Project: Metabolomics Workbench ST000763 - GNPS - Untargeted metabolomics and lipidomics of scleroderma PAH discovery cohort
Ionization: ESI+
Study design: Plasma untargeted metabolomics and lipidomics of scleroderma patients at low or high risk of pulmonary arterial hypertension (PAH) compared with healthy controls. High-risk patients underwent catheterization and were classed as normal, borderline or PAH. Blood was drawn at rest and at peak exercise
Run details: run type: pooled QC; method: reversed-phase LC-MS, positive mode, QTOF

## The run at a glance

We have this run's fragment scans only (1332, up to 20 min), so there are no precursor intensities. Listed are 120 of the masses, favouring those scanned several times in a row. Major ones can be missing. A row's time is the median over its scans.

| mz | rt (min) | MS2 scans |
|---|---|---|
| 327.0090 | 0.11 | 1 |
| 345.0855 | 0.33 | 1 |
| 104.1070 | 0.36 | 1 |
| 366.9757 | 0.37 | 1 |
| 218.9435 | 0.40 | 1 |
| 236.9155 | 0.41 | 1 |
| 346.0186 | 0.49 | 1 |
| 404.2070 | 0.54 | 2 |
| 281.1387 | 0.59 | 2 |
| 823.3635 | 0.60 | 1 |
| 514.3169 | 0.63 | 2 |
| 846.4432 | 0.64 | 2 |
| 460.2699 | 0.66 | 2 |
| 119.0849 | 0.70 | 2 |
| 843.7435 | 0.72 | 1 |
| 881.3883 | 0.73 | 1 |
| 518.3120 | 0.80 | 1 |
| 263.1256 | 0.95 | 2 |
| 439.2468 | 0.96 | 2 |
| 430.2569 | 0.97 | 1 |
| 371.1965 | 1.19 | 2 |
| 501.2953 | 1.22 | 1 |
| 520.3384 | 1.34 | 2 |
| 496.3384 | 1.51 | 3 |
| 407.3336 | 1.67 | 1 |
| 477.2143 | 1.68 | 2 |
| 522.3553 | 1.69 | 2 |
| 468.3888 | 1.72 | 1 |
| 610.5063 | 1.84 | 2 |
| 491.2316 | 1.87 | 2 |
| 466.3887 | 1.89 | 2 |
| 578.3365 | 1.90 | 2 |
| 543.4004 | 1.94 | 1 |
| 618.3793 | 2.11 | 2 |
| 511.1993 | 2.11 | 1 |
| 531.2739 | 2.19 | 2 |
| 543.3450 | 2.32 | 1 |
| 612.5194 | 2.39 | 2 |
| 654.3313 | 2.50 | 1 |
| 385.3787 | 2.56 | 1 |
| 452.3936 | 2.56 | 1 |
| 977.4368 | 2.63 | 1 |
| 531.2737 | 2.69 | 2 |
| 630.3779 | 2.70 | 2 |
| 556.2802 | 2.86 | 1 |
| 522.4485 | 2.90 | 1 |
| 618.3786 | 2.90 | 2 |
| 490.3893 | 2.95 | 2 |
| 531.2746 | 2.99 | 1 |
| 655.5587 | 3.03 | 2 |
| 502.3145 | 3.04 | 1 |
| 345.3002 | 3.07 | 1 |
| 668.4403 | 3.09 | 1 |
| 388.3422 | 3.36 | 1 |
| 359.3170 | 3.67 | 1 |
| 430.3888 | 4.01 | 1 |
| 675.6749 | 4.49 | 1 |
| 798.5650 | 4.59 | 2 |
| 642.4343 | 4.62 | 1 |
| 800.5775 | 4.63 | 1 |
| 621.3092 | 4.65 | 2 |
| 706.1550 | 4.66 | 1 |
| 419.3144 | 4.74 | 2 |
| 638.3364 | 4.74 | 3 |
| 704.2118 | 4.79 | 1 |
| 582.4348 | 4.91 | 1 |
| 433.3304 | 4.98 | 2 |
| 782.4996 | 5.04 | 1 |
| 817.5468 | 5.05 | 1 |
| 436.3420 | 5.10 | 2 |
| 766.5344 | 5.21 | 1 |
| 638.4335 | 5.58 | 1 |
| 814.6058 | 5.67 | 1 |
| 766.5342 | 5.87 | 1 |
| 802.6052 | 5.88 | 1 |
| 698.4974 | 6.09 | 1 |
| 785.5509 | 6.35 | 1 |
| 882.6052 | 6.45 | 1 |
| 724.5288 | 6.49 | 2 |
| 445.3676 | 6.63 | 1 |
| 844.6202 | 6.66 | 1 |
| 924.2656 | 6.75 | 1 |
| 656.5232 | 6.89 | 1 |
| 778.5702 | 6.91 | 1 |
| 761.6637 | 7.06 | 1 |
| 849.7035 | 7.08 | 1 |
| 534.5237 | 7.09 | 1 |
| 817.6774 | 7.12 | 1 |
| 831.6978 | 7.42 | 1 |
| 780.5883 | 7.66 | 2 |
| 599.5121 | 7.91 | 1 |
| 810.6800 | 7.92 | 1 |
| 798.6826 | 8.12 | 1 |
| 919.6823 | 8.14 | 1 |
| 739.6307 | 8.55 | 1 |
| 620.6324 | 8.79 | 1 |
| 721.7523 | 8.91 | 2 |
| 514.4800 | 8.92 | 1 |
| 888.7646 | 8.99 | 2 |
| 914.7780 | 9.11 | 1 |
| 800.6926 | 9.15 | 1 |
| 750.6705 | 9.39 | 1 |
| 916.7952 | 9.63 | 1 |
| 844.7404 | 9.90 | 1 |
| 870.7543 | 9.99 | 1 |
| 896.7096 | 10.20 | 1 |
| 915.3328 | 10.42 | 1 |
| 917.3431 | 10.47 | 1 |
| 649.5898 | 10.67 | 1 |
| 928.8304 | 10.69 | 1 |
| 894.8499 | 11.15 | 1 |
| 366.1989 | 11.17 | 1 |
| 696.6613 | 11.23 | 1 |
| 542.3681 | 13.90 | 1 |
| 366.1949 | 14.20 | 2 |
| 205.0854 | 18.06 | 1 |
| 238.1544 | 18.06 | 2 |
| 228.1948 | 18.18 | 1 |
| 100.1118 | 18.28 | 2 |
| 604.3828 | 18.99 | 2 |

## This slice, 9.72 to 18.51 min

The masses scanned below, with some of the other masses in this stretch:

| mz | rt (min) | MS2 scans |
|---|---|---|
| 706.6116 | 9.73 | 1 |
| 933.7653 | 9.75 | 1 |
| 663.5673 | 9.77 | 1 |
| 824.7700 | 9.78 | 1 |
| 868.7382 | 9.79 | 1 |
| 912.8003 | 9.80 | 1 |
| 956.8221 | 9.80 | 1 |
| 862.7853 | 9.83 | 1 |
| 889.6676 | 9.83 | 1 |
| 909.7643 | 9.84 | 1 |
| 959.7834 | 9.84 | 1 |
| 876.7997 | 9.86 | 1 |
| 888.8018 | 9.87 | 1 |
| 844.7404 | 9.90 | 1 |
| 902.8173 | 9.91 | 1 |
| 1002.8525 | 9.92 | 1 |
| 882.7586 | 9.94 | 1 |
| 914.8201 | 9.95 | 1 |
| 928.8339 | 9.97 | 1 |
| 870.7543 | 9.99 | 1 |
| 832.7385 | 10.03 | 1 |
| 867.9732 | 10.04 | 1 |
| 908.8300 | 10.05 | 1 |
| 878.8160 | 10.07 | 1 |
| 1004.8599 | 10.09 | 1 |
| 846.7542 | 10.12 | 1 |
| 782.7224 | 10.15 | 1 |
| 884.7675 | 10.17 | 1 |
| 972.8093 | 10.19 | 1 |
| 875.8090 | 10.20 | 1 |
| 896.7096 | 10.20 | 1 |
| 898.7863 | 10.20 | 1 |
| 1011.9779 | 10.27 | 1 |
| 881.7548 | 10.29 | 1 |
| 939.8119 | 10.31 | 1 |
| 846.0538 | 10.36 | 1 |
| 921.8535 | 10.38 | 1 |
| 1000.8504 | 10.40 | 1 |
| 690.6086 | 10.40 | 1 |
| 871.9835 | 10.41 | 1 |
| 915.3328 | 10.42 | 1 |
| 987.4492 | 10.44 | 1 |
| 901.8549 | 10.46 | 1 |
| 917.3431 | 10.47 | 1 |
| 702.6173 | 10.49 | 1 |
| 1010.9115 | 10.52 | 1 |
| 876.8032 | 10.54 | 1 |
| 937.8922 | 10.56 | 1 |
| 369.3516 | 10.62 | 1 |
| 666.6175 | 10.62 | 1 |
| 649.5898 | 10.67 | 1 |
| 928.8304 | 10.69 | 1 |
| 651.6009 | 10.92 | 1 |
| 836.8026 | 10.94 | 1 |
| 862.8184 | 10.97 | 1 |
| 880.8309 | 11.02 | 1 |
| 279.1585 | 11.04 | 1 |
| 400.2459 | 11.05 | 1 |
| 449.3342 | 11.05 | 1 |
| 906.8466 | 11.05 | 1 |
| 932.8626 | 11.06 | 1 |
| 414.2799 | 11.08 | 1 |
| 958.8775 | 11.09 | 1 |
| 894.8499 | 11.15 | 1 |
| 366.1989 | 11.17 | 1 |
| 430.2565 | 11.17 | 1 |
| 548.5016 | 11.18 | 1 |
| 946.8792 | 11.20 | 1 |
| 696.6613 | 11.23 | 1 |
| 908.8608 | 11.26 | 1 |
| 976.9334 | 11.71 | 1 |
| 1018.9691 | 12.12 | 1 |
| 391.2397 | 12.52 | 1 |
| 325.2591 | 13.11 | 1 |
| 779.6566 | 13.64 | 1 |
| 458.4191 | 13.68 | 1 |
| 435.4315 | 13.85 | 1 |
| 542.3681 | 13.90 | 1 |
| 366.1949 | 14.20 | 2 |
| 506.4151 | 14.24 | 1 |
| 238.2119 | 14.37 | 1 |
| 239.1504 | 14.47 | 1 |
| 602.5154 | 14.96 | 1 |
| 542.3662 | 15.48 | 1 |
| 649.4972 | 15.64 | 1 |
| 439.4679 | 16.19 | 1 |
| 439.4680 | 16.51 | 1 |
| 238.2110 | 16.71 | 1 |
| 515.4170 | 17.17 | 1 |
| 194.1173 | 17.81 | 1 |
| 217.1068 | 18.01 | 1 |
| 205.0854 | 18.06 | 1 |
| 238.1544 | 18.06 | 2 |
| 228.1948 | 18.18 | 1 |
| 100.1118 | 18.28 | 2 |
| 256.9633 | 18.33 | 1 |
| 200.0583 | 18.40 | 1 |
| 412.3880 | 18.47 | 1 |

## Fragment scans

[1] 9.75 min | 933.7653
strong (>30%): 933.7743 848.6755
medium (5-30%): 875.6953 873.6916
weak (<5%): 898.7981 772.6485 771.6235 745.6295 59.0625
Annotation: Tentative composition C59H101N2O6+. This ion alone may not settle the call. (p = 0.52).
Assigned peaks: 933.7743 precursor; 875.6953 C55H91N2O6+ loss of C4H10; 873.6916 C56H91NO6+•; 848.6755 C54H90NO6+ loss of C5H11N

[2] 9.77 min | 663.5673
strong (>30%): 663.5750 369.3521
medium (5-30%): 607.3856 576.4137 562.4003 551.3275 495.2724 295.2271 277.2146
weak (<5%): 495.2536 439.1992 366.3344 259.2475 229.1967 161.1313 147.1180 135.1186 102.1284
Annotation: Formula candidates: C40H75N2O5+, score 0.10. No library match.

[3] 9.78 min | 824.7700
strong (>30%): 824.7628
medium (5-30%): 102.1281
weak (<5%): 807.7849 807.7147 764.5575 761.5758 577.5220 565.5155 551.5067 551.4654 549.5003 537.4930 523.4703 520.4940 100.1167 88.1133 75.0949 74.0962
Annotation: Low-mass fragments fit 102.1281 C6H16N+, 88.1133 C5H14N+, 74.0962 C4H12N+. Formula: undetermined. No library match.

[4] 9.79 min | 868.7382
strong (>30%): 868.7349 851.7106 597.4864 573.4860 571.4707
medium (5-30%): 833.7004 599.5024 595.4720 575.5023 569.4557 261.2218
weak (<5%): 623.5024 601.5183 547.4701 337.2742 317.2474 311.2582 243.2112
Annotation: [M+NH4]+ of TG 52:6, C55H94O6 (rule-based lipid annotation).
Assigned peaks: 868.7349 precursor; 851.7106 C55H95O6+ loss of NH3; 833.7004 C55H93O5+ loss of H2O + NH3; 623.5024 C41H67O4+; 601.5183 C39H69O4+; 599.5024 C39H67O4+; 597.4864 C39H65O4+; 595.4720 C39H63O4+; 575.5023 C37H67O4+; 573.4860 C37H65O4+; 571.4707 C37H63O4+; 569.4557 C37H61O4+; 547.4701 C35H63O4+; 337.2742 C21H37O3+; 317.2474 C21H33O2+; 311.2582 C19H35O3+; 261.2218 C18H29O+; 243.2112 C18H27+

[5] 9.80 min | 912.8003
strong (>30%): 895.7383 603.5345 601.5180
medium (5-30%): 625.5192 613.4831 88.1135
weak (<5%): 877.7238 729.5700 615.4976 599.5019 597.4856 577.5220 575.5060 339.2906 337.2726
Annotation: The ion is C58H106NO6+. (p = 0.98).
Assigned peaks: 625.5192 C41H69O4+; 613.4831 C39H65O5+; 603.5345 C39H71O4+; 601.5180 C39H69O4+

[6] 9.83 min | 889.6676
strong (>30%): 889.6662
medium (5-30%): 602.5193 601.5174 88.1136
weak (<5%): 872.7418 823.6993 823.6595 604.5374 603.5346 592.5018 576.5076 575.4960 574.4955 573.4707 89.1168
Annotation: Comes out with scan 4, and the two masses fit one molecule, C55H94O6, as [M+NH4]+ there and [M+K]+ here. The ion is then C55H94KO6+.

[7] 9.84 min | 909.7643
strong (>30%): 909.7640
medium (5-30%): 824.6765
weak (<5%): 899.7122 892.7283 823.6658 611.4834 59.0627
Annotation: Tentative composition C57H101N2O6+. This ion alone may not settle the call. (p = 0.52).
Assigned peaks: 909.7640 precursor; 824.6765 C52H90NO6+ loss of C5H11N

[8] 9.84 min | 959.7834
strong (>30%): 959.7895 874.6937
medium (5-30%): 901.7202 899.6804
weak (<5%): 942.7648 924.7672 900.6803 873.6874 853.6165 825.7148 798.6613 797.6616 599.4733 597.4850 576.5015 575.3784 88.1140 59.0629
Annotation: Tentative composition C61H103N2O6+. This ion alone may not settle the call. (p = 0.80).
Assigned peaks: 959.7895 precursor; 901.7202 C58H95NO6+•; 874.6937 C56H92NO6+ loss of C5H11N

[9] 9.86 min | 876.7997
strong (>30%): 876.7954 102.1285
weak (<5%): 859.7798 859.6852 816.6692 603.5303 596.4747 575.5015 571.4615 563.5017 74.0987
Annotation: Tentative composition C55H106NO6+. (p = 0.87).
Assigned peaks: 876.7954 precursor; 859.7798 C55H103O6+ loss of NH3; 575.5015 C37H67O4+

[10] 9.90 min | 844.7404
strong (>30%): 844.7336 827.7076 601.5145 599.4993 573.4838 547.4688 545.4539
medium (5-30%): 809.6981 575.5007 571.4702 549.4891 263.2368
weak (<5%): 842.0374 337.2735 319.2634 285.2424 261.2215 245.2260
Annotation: Level 4: C53H98NO6+.
Assigned peaks: 844.7336 precursor; 809.6981 C53H93O5+ loss of H2O + NH3; 575.5007 C37H67O4+; 571.4702 C37H63O4+; 549.4891 C35H65O4+; 545.4539 C35H61O4+; 337.2735 C21H37O3+; 285.2424 C17H33O3+; 263.2368 C18H31O+

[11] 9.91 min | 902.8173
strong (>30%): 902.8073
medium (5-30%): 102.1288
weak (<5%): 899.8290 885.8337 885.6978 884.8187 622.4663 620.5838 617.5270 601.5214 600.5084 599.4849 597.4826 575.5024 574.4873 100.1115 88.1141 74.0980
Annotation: The ion is C57H108NO6+. (p = 0.96). Likely class: Glycerolipids. A better scan would help confirm this.
Assigned peaks: 575.5024 C37H67O4+; 574.4873 C36H64NO4+

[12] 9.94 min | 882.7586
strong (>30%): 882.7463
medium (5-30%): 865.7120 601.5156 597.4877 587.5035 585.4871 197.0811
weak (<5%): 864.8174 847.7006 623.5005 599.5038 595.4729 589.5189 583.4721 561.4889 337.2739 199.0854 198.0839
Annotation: The ion is C56H100NO6+. (p = 0.99). Likely class: Glycerolipids.
Assigned peaks: 623.5005 C41H67O4+; 599.5038 C39H67O4+; 597.4877 C39H65O4+; 595.4729 C39H63O4+; 589.5189 C38H69O4+; 587.5035 C38H67O4+; 585.4871 C38H65O4+; 583.4721 C38H63O4+; 561.4889 C36H65O4+; 337.2739 C21H37O3+; 197.0811 C10H13O4+

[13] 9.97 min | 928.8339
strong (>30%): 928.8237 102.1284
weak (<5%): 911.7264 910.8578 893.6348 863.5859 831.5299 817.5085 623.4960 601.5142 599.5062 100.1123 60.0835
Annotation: Tentative composition C59H110NO6+. A better scan would help confirm this. (p = 0.86)

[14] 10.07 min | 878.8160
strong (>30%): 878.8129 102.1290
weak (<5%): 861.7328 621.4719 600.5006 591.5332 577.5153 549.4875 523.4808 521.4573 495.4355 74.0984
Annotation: Tentative composition C55H108NO6+. (p = 0.82)

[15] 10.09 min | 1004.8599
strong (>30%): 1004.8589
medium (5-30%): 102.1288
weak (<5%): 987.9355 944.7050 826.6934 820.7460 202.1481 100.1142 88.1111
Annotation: Tentative composition C65H114NO6+. (p = 0.73).
Assigned peaks: 1004.8589 precursor; 826.6934 C52H92NO6+; 820.7460 C51H98NO6+

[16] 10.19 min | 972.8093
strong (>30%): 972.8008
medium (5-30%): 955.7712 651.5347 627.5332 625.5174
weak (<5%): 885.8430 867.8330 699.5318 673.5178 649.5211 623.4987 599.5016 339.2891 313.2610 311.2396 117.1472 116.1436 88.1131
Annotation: Tentative composition C63H106NO6+.
Assigned peaks: 972.8008 precursor; 955.7712 C63H103O6+ loss of NH3; 699.5318 C47H71O4+; 673.5178 C45H69O4+; 651.5347 C43H71O4+; 649.5211 C43H69O4+; 627.5332 C41H71O4+; 625.5174 C41H69O4+; 599.5016 C39H67O4+; 339.2891 C21H39O3+; 311.2396 C22H31O+

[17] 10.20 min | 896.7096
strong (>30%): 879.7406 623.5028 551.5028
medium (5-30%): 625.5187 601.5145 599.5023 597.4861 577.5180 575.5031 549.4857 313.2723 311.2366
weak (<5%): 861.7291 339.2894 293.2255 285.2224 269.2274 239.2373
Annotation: The ion is C54H99KNO6+. This ion alone may not settle the call. (p = 0.90).
Assigned peaks: 623.5028 C36H72KO5+; 601.5145 C41H70K+; 599.5023 C39H67O4+; 577.5180 C37H69O4+; 575.5031 C37H67O4+; 551.5028 C35H67O4+; 549.4857 C35H65O4+; 313.2723 C19H37O3+

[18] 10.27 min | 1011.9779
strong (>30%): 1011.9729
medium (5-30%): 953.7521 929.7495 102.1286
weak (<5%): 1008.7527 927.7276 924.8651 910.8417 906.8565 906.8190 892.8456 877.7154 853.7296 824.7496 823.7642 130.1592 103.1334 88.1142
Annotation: Low-mass fragments fit 130.1592 C8H20N+, 102.1286 C6H16N+. Formula: undetermined. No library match.

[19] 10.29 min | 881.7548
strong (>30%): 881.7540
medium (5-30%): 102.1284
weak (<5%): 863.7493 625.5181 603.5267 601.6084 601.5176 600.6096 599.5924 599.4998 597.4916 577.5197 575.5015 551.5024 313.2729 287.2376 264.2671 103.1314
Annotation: Tentative composition C55H102NaO6+.

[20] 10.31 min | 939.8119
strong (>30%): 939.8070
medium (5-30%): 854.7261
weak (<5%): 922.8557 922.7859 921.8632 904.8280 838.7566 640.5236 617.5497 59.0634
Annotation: Tentative composition C60H108NO6+. The selected precursor is its M+1 isotope peak. (p = 0.57)

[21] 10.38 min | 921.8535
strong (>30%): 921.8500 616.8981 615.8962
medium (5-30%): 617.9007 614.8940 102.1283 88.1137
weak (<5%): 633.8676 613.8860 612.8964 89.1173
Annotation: Tentative composition C57H113N2O6+. This ion alone may not settle the call.

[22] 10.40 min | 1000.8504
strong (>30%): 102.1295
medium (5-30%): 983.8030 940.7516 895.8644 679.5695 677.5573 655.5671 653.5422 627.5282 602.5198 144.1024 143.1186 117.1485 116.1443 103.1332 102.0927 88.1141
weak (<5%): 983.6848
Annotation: Tentative composition C60H115NNaO8+. This ion alone may not settle the call.

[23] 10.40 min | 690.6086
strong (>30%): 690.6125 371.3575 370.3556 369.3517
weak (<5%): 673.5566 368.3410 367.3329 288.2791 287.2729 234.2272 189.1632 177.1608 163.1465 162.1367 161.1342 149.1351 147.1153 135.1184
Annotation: Tentative composition C47H78NO2+. The selected precursor is its M+2 isotope peak. (p = 0.64)

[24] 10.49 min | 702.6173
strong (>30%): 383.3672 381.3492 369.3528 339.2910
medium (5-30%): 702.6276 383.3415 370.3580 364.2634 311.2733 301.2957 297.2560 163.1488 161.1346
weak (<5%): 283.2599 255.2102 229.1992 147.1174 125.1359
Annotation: The ion is C48H80NO2+. (p = 0.93). Likely class: Steroids and steroid derivatives. A better scan would help confirm this.
Assigned peaks: 702.6276 precursor; 383.3672 C28H47+; 369.3528 C27H45+; 364.2634 C25H34NO+; 339.2910 C24H37N+•; 311.2733 C23H35+; 163.1488 C12H19+; 147.1174 C11H15+

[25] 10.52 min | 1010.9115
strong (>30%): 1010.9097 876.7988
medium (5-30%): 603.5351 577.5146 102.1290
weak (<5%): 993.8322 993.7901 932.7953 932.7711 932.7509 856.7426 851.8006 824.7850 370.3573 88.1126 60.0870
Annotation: Tentative composition C65H120NO6+. (p = 0.76).
Assigned peaks: 1010.9097 precursor; 876.7988 C55H106NO6+; 603.5351 C39H71O4+

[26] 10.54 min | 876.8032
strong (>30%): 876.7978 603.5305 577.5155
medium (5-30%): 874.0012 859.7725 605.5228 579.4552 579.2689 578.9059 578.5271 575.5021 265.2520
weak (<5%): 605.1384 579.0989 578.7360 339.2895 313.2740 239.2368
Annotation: The ion is C55H106NO6+. A better scan would help confirm this.

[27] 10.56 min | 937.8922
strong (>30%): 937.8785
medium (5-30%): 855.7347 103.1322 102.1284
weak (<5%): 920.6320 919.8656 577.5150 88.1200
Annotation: Tentative composition C58H117N2O6+. This ion alone may not settle the call.

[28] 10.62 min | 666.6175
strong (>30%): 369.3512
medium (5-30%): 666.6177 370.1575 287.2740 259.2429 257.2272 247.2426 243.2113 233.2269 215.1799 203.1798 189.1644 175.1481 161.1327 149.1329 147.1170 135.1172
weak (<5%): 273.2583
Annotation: CE 18:2, C45H76O2, [M+NH4]+; cholesteryl ester by its class-specific fragments.
Assigned peaks: 666.6177 precursor; 369.3512 C27H45+; 287.2740 C21H35+; 273.2583 C20H33+; 259.2429 C19H31+; 257.2272 C19H29+; 247.2426 C18H31+; 243.2113 C18H27+; 233.2269 C17H29+; 215.1799 C16H23+; 203.1798 C15H23+; 189.1644 C14H21+; 175.1481 C13H19+; 161.1327 C12H17+; 149.1329 C11H17+; 147.1170 C11H15+; 135.1172 C10H15+

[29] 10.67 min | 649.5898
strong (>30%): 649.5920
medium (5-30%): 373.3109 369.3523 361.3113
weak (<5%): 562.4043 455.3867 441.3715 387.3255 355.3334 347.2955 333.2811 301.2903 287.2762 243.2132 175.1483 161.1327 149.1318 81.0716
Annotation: Appears at about the same time as scan 28, and together they fit one molecule, C45H76O2, as [M+NH4]+ there and [M+H]+ here. Tentatively the lipid CE 18:2 (C45H76O2, [M+H]+). (p = 0.57).
Assigned peaks: 649.5920 precursor; 441.3715 C30H49O2+; 387.3255 C26H43O2+; 373.3109 C25H41O2+; 369.3523 C27H45+; 361.3113 C24H41O2+; 347.2955 C23H39O2+; 333.2811 C22H37O2+; 301.2903 C22H37+; 287.2762 C21H35+; 243.2132 C18H27+

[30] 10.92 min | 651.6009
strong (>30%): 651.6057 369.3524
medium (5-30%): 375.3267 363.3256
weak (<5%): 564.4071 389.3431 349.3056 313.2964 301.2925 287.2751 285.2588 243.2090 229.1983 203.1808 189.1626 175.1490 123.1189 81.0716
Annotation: Tentatively the lipid CE 18:1 (C45H78O2, [M+H]+). (p = 0.60).
Assigned peaks: 651.6057 precursor; 375.3267 C25H43O2+; 369.3524 C27H45+; 363.3256 C24H43O2+; 287.2751 C21H35+

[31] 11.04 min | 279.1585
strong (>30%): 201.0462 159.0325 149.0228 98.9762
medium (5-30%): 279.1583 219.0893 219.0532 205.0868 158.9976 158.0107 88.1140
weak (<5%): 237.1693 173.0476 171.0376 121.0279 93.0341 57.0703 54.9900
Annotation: Probably not a sample metabolite as such: calcium adduct ion, CaC10H27N2O4+. (p = 0.73)

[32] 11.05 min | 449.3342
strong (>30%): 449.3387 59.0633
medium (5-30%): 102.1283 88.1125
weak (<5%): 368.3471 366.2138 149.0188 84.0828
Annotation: Low-mass fragments fit 102.1283 C6H16N+, 88.1125 C5H14N+. Formula: undetermined. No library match.

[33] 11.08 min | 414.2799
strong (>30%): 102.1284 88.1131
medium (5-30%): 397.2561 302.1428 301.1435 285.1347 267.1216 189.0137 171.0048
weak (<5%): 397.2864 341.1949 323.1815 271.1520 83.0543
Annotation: Low-mass fragments fit 102.1284 C6H16N+, 88.1131 C5H14N+. Formula: undetermined. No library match.

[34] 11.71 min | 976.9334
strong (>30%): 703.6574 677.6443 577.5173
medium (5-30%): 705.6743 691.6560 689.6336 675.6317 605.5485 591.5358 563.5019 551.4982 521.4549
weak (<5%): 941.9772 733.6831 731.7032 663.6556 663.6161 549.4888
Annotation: C62H122NO6+; most likely C62H118O6 as [M+NH4]+. No structure assigned. (p = 0.98). Likely class: Glycerolipids.
Assigned peaks: 705.6743 C46H89O4+; 703.6574 C46H87O4+; 689.6336 C44H83NO4+•; 677.6443 C44H85O4+; 675.6317 C44H83O4+; 605.5485 C39H73O4+; 591.5358 C38H71O4+; 577.5173 C37H69O4+; 563.5019 C36H67O4+; 549.4888 C35H65O4+

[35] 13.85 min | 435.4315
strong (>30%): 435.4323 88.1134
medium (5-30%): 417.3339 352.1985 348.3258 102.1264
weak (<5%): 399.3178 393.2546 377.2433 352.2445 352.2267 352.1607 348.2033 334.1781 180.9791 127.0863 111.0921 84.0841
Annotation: Tentative composition C28H55N2O+. (p = 0.84).
Assigned peaks: 435.4323 precursor; 348.3258 C23H42NO+ loss of C5H13N; 88.1134 C5H14N+

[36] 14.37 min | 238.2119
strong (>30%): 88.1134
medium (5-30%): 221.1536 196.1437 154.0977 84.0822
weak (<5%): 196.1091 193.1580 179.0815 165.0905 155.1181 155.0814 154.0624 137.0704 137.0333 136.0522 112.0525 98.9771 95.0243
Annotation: Low-mass fragments fit 88.1134 C5H14N+. Formula: undetermined. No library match.

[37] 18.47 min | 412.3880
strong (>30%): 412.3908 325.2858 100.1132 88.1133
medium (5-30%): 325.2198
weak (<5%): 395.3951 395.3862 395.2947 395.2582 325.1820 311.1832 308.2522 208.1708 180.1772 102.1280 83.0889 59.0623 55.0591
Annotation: Low-mass fragments fit 102.1280 C6H16N+, 100.1132 C6H14N+, 88.1133 C5H14N+. Formula candidates: C24H50N3O2+, score 0.45. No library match.

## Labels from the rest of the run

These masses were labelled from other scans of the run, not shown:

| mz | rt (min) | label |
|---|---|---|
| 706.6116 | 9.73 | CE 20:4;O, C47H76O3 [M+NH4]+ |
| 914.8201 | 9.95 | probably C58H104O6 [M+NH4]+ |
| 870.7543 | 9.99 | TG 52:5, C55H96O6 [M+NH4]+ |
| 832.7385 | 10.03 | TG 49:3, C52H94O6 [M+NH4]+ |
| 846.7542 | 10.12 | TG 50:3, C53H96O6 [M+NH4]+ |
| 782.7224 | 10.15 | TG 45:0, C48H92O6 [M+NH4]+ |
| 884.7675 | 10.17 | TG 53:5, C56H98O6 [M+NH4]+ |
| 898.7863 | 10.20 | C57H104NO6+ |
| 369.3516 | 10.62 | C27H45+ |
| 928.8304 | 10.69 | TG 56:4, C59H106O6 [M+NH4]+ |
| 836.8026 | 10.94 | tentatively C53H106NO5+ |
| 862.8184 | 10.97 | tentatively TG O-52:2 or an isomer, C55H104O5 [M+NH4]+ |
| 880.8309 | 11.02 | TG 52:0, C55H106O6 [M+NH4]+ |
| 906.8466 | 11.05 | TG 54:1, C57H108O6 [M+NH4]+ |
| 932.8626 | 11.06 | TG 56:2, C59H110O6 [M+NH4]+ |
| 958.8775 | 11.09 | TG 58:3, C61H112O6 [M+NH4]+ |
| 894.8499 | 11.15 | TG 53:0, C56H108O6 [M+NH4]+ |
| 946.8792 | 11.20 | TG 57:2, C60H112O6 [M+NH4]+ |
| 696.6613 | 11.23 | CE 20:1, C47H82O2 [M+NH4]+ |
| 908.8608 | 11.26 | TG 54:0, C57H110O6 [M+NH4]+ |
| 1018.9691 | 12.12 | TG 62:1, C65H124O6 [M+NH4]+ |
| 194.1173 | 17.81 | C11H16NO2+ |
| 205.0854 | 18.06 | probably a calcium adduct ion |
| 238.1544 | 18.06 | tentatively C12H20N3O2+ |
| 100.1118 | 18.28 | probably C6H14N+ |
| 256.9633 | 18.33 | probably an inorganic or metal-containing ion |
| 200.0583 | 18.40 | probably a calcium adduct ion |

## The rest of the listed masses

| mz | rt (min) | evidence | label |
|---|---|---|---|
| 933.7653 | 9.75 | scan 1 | tentatively C59H101N2O6+ |
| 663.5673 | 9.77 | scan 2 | unknown |
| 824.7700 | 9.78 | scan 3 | unknown |
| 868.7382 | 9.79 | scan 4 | TG 52:6, C55H94O6 [M+NH4]+ |
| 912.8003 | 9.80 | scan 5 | C58H106NO6+ |
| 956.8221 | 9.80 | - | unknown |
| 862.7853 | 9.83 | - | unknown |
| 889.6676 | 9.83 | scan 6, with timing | probably [M+K]+ of the molecule that gives 868.7382 (TG 52:6) |
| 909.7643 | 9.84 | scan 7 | tentatively C57H101N2O6+ |
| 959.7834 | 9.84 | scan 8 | tentatively C61H103N2O6+ |
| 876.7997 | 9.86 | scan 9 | tentatively C55H106NO6+ |
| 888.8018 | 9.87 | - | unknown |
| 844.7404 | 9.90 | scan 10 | C53H98NO6+ |
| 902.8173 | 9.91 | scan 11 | probably C57H108NO6+ |
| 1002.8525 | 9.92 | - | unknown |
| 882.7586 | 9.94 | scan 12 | C56H100NO6+ |
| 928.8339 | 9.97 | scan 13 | tentatively C59H110NO6+ |
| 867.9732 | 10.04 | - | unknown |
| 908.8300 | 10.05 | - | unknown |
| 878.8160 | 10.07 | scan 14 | tentatively C55H108NO6+ |
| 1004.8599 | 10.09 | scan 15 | tentatively C65H114NO6+ |
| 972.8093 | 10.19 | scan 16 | tentatively C63H106NO6+ |
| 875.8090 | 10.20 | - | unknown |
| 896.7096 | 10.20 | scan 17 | probably C54H99KNO6+ |
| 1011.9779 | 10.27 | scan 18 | unknown |
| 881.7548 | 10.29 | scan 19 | tentatively C55H102NaO6+ |
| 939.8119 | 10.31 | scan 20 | perhaps an isotope peak of C60H108NO6+ |
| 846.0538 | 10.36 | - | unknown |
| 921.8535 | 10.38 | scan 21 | tentatively C57H113N2O6+ |
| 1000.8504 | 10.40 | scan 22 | tentatively C60H115NNaO8+ |
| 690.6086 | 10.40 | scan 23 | perhaps an isotope peak of C47H78NO2+ |
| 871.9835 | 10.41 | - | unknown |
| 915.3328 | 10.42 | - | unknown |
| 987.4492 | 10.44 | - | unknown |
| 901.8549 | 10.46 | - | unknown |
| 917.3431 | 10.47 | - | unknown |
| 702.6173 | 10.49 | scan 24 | probably C48H80NO2+ |
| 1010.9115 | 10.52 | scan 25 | tentatively C65H120NO6+ |
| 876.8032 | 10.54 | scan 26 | probably C55H106NO6+ |
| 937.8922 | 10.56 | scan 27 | tentatively C58H117N2O6+ |
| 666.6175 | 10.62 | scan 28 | CE 18:2, C45H76O2 [M+NH4]+ |
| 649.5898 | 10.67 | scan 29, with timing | probably [M+H]+ of the molecule that gives 666.6175 (CE 18:2) |
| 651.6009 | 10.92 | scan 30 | tentatively CE 18:1, C45H78O2 [M+H]+ |
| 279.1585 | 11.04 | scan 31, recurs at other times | probably a calcium adduct ion (perhaps background, or a peak's tail) |
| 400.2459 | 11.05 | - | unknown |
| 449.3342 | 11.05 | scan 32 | unknown |
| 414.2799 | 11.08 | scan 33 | unknown |
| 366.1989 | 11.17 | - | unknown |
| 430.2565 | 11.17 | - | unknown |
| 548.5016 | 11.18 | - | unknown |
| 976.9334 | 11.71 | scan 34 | probably C62H118O6 [M+NH4]+ |
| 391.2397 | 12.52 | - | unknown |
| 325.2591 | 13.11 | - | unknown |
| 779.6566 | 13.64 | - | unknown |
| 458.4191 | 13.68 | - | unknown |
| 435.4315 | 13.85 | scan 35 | tentatively C28H55N2O+ |
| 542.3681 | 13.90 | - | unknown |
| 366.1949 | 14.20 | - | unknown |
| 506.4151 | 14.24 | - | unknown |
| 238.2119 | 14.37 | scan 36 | unknown |
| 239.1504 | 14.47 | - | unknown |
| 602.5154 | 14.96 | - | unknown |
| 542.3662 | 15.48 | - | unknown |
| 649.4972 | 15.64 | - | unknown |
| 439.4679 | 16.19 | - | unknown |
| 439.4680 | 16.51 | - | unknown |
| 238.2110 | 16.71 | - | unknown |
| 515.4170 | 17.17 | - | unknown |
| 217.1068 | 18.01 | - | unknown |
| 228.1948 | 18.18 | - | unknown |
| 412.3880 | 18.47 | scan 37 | unknown |

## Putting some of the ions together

- At 9.79 min, 2 masses probably come from one molecule, TG 52:6 (C55H94O6): 868.7382 [M+NH4]+ and 889.6676 [M+K]+.
- At 10.62 min, 2 masses probably come from one molecule, CE 18:2 (C45H76O2): 666.6175 [M+NH4]+ and 649.5898 [M+H]+.